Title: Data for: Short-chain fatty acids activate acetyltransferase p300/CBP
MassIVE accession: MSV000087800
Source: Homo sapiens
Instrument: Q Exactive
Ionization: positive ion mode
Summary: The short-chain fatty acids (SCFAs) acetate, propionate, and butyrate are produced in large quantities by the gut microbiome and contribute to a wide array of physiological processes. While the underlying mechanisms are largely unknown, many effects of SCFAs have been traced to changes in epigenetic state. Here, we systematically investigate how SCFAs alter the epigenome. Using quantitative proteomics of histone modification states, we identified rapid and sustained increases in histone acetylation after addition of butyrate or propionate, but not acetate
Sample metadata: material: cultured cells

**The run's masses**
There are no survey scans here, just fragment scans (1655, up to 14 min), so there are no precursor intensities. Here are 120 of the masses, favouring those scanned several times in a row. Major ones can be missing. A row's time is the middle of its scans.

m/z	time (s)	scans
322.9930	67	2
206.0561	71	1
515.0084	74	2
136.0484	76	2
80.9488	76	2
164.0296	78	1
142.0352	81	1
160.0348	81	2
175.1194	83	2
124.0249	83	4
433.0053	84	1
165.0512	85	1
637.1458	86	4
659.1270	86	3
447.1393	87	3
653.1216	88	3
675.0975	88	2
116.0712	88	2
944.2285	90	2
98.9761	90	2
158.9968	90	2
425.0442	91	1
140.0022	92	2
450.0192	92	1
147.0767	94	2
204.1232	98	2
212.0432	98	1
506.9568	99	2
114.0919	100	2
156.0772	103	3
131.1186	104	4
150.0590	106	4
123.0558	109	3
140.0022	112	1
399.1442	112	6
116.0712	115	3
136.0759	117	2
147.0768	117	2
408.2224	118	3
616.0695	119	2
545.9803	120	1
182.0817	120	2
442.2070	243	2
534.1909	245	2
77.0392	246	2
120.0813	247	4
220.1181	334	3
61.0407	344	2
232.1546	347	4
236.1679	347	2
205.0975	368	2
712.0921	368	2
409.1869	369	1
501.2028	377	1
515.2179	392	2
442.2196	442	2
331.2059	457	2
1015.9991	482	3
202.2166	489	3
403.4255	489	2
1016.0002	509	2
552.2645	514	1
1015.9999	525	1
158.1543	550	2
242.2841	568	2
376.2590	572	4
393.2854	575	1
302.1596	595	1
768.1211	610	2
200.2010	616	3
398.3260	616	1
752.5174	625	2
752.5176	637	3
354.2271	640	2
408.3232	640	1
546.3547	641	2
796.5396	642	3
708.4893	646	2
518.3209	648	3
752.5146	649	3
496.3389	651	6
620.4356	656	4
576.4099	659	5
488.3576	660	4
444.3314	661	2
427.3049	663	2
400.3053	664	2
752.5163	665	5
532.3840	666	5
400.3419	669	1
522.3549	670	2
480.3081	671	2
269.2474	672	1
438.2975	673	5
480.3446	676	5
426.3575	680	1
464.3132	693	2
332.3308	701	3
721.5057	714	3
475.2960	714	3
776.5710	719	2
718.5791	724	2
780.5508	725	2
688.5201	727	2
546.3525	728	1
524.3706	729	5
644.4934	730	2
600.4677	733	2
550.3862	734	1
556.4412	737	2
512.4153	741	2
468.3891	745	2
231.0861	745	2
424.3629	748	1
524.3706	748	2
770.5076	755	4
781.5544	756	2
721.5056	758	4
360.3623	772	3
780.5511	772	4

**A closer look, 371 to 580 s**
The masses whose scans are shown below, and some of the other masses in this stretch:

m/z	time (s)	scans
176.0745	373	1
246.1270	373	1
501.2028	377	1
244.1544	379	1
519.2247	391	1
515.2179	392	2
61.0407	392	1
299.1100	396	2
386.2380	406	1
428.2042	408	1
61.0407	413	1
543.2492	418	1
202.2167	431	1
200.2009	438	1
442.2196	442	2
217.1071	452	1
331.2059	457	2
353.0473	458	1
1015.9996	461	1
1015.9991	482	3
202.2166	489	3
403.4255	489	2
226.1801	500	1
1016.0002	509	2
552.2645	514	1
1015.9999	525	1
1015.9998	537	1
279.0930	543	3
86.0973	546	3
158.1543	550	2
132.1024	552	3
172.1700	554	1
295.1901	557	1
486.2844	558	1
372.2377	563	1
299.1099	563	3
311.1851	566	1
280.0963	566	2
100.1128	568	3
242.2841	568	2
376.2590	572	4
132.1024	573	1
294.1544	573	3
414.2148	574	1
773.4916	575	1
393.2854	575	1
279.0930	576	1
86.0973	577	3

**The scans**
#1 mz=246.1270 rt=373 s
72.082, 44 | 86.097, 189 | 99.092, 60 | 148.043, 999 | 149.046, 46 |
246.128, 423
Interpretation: Candidate ion formulas, none certain: C10H20N3O2S+ 0.72. The first would be C10H19N3O2S as [M+H]+. Under C10H20N3O2S+: peaks explained: 148.043 C5H10NO2S+, 99.092 C5H11N2+, 86.097 C5H12N+, 72.082 C4H10N+.

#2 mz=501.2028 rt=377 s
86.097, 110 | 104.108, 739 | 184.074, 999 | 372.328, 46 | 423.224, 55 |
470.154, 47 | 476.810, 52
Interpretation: By mass alone: 104.108 C5H14NO+, 86.097 C5H12N+. Candidate ion formulas, none certain: C29H29N2O6+ 0.13.

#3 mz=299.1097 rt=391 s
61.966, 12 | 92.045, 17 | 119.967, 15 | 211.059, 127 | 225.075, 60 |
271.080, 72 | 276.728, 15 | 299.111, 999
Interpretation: Likely Triethyl citrate, CCOC(=O)CC(O)(CC(=O)OCC)C(=O)OCC (C12H20O7, [M+Na]+). Class: Carboxylic acids and derivatives.
Annotated peaks:
299.111 = precursor
271.080 = C10H16NaO7+ (loss of C2H4)
225.075 = C9H14NaO5+ (loss of C3H6O2)
211.059 = C8H12NaO5+ (loss of C4H8O2)
Structure candidates for C12H20O7 [M+Na]+, most likely first:
Triethyl citrate, CCOC(=O)CC(O)(CC(=O)OCC)C(=O)OCC: 73%
none of these: 27%

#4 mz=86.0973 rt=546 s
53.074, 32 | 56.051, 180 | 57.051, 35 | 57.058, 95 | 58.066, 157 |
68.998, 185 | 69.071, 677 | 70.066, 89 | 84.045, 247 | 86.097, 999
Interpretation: Mass differences fit NH3 to 69.071, C2H4 to 58.066. By mass alone: 70.066 C4H8N+, 69.071 C5H9+, 58.066 C3H8N+, 56.051 C3H6N+.

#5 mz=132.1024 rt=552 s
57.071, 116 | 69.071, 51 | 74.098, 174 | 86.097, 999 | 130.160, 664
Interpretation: [M+H]+ of C6H13NO2; a weak lead is Leucine, CC(C)CC(N)C(=O)O or something close to it. Class: Carboxylic acids and derivatives.
Annotated peaks:
86.097 = C5H12N+ (loss of CH2O2)
74.098 = C4H12N+ (loss of C2H2O2)
69.071 = C5H9+ (loss of CH5NO2)
57.071 = C4H9+ (loss of C2H5NO2)

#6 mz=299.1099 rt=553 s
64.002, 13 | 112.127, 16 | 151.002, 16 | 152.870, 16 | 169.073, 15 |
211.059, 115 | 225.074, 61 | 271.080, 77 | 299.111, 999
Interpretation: Likely Triethyl citrate, CCOC(=O)CC(O)(CC(=O)OCC)C(=O)OCC (C12H20O7, [M+Na]+). Class: Carboxylic acids and derivatives.
Annotated peaks:
299.111 = precursor
271.080 = C10H16NaO7+ (loss of C2H4)
225.074 = C9H14NaO5+ (loss of C3H6O2)
211.059 = C8H12NaO5+ (loss of C4H8O2)
169.073 = C5H13O6+ (loss of C7H7NaO)
151.002 = C5H4NaO4+ (loss of C7H16O3)
Structure candidates for C12H20O7 [M+Na]+, most likely first:
Triethyl citrate, CCOC(=O)CC(O)(CC(=O)OCC)C(=O)OCC: 72%
none of these: 28%

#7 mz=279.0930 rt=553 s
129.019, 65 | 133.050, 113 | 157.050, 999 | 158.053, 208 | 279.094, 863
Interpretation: Ion formula probably C18H16OP+. Much of the strong signal is not assigned to this ion.

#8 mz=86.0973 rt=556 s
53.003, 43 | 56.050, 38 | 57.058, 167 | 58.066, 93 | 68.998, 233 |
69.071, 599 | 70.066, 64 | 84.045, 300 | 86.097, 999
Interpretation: Mass differences fit NH3 to 69.071, C2H4 to 58.066. By mass alone: 70.066 C4H8N+, 69.071 C5H9+, 58.066 C3H8N+, 56.050 C3H6N+.

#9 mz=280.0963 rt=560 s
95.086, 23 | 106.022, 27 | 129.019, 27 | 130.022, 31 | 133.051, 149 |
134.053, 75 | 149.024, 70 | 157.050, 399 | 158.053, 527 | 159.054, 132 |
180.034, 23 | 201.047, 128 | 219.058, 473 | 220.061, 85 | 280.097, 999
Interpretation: Ion formula probably C18H16OP+. The selected precursor is its M+1 isotope peak.

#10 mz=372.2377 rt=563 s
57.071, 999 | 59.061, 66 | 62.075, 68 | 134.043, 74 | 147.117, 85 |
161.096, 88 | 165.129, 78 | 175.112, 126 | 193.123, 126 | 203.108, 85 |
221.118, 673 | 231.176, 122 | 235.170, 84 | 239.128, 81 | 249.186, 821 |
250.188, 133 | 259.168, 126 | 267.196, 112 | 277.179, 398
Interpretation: Ion formula probably C19H34NO6+.
Annotated peaks:
267.196 = C16H27O3+ (loss of C3H7NO3)
249.186 = C16H25O2+ (loss of C3H9NO4)
239.128 = C13H19O4+ (loss of C6H15NO2)
235.170 = C15H23O2+ (loss of C4H11NO4)
231.176 = C16H23O+
203.108 = C13H15O2+
193.123 = C12H17O2+ (loss of C7H17NO4)
175.112 = C12H15O+
165.129 = C11H17O+
147.117 = C11H15+
57.071 = C4H9+

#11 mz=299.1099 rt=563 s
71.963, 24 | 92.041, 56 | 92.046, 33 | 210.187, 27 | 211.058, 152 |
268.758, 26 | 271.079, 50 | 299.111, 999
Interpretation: Likely Triethyl citrate, CCOC(=O)CC(O)(CC(=O)OCC)C(=O)OCC (C12H20O7, [M+Na]+). Class: Carboxylic acids and derivatives. This scan alone may not settle the call.
Annotated peaks:
299.111 = precursor
271.079 = C10H16NaO7+ (loss of C2H4)
211.058 = C8H12NaO5+ (loss of C4H8O2)
Structure candidates for C12H20O7 [M+Na]+, most likely first:
Triethyl citrate, CCOC(=O)CC(O)(CC(=O)OCC)C(=O)OCC: 86%
none of these: 14%

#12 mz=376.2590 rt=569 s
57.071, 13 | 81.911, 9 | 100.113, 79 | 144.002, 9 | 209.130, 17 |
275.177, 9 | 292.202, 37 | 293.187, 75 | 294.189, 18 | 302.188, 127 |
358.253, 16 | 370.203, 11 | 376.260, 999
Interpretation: Likely CC(C)(C)C(=O)Nc1cc(NC(=O)C(C)(C)C)cc(NC(=O)C(C)(C)C)c1 (C21H33N3O3, [M+H]+).
Annotated peaks:
376.260 = precursor
358.253 = C21H32N3O2+ (loss of H2O)
302.188 = C17H24N3O2+ (loss of C4H10O)
293.187 = C16H25N2O3+ (loss of C5H9N)
292.202 = C16H26N3O2+ (*Nc1cc(NC(=O)C(C)(C)C)cc(NC(=O)C(C)(C)C)c1)
275.177 = C16H23N2O2+ (*c1cc(NC(=O)C(C)(C)C)cc(NC(=O)C(C)(C)C)c1)
209.130 = C11H17N2O2+ (loss of C10H17NO)
100.113 = C6H14N+
57.071 = C4H9+ (*C(C)(C)C)
Structure candidates for C21H33N3O3 [M+H]+, most likely first:
CC(C)(C)C(=O)Nc1cc(NC(=O)C(C)(C)C)cc(NC(=O)C(C)(C)C)c1: 74%
none of these: 26%

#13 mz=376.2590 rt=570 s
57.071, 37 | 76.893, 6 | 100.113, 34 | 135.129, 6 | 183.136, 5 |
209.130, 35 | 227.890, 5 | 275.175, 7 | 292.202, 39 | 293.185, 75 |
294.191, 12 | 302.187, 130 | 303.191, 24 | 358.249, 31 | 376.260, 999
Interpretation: Likely CC(C)(C)C(=O)Nc1cc(NC(=O)C(C)(C)C)cc(NC(=O)C(C)(C)C)c1 (C21H33N3O3, [M+H]+). Class: Benzene and substituted derivatives.
Annotated peaks:
376.260 = precursor
358.249 = C21H32N3O2+ (loss of H2O)
302.187 = C17H24N3O2+ (loss of C4H10O)
292.202 = C16H26N3O2+ (*Nc1cc(NC(=O)C(C)(C)C)cc(NC(=O)C(C)(C)C)c1)
275.175 = C16H23N2O2+ (*c1cc(NC(=O)C(C)(C)C)cc(NC(=O)C(C)(C)C)c1)
209.130 = C11H17N2O2+ (loss of C10H17NO)
100.113 = C6H14N+
57.071 = C4H9+ (*C(C)(C)C)
Structure candidates for C21H33N3O3 [M+H]+, most likely first:
CC(C)(C)C(=O)Nc1cc(NC(=O)C(C)(C)C)cc(NC(=O)C(C)(C)C)c1: 76%
none of these: 24%

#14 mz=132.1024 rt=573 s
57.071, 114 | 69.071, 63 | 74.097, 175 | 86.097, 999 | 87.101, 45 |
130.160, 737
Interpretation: [M+H]+ of C6H13NO2; a weak lead is Leucine, CC(C)CC(N)C(=O)O or something close to it. Class: Carboxylic acids and derivatives.
Annotated peaks:
86.097 = C5H12N+ (loss of CH2O2)
74.097 = C4H12N+ (loss of C2H2O2)
69.071 = C5H9+ (loss of CH5NO2)
57.071 = C4H9+ (loss of C2H5NO2)

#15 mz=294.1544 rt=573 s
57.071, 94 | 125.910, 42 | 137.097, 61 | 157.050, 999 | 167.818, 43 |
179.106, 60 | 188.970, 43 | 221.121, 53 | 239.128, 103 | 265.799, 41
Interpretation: [M+NH4]+ of C12H20O7; probably Triethyl citrate, CCOC(=O)CC(O)(CC(=O)OCC)C(=O)OCC or a near isomer. Class: Carboxylic acids and derivatives.
Annotated peaks:
157.050 = C7H9O4+
137.097 = C9H13O+
57.071 = C4H9+
Structure candidates for C12H20O7 [M+NH4]+, most likely first:
Triethyl citrate, CCOC(=O)CC(O)(CC(=O)OCC)C(=O)OCC: 43%
none of these: 57%

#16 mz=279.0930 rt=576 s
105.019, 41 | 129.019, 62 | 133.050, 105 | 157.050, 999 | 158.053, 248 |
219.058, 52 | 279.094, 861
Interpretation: Ion formula probably C18H16OP+. Much of the strong signal is not assigned to this ion.

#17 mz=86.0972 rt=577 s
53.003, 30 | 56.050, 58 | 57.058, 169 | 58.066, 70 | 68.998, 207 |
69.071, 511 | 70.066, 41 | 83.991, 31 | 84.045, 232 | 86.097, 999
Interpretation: Mass differences fit NH3 to 69.071, C2H4 to 58.066. By mass alone: 70.066 C4H8N+, 69.071 C5H9+, 58.066 C3H8N+, 56.050 C3H6N+.

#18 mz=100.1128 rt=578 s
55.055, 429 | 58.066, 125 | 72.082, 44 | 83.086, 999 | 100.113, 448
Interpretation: C6H14N+; most likely C6H13N as [M+H]+. No structure assigned. Class: Organonitrogen compounds.
Annotated peaks:
100.113 = precursor
83.086 = C6H11+ (loss of NH3)
72.082 = C4H10N+ (loss of C2H4)
58.066 = C3H8N+ (loss of C3H6)
55.055 = C4H7+ (loss of C2H7N)
Structure candidates for C6H13N [M+H]+, most likely first:
Cyclohexylamine, NC1CCCCC1: 12%
2,2,3,3-tetramethylaziridine, CC1(C)NC1(C)C: 4%
none of these: 84%

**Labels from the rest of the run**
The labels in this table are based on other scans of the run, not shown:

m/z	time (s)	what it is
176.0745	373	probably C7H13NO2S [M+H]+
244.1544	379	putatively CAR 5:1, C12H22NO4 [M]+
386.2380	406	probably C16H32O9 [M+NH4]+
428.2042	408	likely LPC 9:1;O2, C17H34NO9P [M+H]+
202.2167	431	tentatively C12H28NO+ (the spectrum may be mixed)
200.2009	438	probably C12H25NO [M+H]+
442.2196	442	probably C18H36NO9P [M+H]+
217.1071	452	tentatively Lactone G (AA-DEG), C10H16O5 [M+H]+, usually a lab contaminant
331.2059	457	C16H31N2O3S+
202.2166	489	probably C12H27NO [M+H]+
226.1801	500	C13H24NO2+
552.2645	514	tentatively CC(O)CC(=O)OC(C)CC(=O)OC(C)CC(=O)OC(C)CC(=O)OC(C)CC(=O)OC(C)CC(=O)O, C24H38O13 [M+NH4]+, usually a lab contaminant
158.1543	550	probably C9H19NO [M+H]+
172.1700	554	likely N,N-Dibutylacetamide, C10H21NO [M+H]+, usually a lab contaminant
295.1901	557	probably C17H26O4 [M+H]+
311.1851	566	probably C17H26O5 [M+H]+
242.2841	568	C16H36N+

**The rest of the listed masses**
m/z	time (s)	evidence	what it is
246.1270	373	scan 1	unassigned
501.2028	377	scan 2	unassigned
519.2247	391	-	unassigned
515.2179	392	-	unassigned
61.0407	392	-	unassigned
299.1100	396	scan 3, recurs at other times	likely Triethyl citrate, C12H20O7 [M+Na]+, usually a lab contaminant (perhaps background, or a peak's tail)
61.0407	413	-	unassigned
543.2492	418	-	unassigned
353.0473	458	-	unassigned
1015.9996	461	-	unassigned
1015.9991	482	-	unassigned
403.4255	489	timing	probably [2M+H]+ of the molecule that gives 202.2166 (C12H27NO)
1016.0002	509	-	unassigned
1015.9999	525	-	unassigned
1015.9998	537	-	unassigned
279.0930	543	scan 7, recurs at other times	tentatively C18H16OP+ (the spectrum may be mixed) (perhaps background, or a peak's tail)
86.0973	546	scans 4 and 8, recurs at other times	unassigned (perhaps background, or a peak's tail)
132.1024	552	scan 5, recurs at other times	tentatively Leucine or an isomer, C6H13NO2 [M+H]+ (perhaps background, or a peak's tail)
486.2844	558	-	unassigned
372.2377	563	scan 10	tentatively C19H34NO6+
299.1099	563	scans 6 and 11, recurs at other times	likely Triethyl citrate, C12H20O7 [M+Na]+, usually a lab contaminant (perhaps background, or a peak's tail)
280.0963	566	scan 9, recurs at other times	perhaps an isotope peak of C18H16OP+ (perhaps background, or a peak's tail)
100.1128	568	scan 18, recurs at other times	probably C6H13N [M+H]+ (perhaps background, or a peak's tail)
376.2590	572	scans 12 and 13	likely CC(C)(C)C(=O)Nc1cc(NC(=O)C(C)(C)C)cc(NC(=O)C(C)(C)C)c1, C21H33N3O3 [M+H]+, usually a lab contaminant
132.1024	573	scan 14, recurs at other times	tentatively Leucine or an isomer, C6H13NO2 [M+H]+ (perhaps background, or a peak's tail)
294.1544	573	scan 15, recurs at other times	likely Triethyl citrate or an isomer, C12H20O7 [M+NH4]+, usually a lab contaminant (perhaps background, or a peak's tail)
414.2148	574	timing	probably [M+K]+ of the molecule that gives 376.2590 (C21H33N3O3), usually a lab contaminant
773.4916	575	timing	probably [2M+Na]+ of the molecule that gives 376.2590 (C21H33N3O3), usually a lab contaminant
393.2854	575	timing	probably [M+NH4]+ of the molecule that gives 376.2590 (C21H33N3O3), usually a lab contaminant
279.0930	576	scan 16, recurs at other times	tentatively C18H16OP+ (the spectrum may be mixed) (perhaps background, or a peak's tail)
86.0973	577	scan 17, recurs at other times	unassigned (perhaps background, or a peak's tail)

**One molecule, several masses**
- At 489 s, 2 masses probably come from one molecule, C12H27NO: 202.2166 [M+H]+ and 403.4255 [2M+H]+.
- At 572 s, 4 masses probably come from one molecule, likely CC(C)(C)C(=O)Nc1cc(NC(=O)C(C)(C)C)cc(NC(=O)C(C)(C)C)c1 (C21H33N3O3), usually a lab contaminant: 376.2590 [M+H]+, 393.2854 [M+NH4]+, 414.2148 [M+K]+ and 773.4916 [2M+Na]+.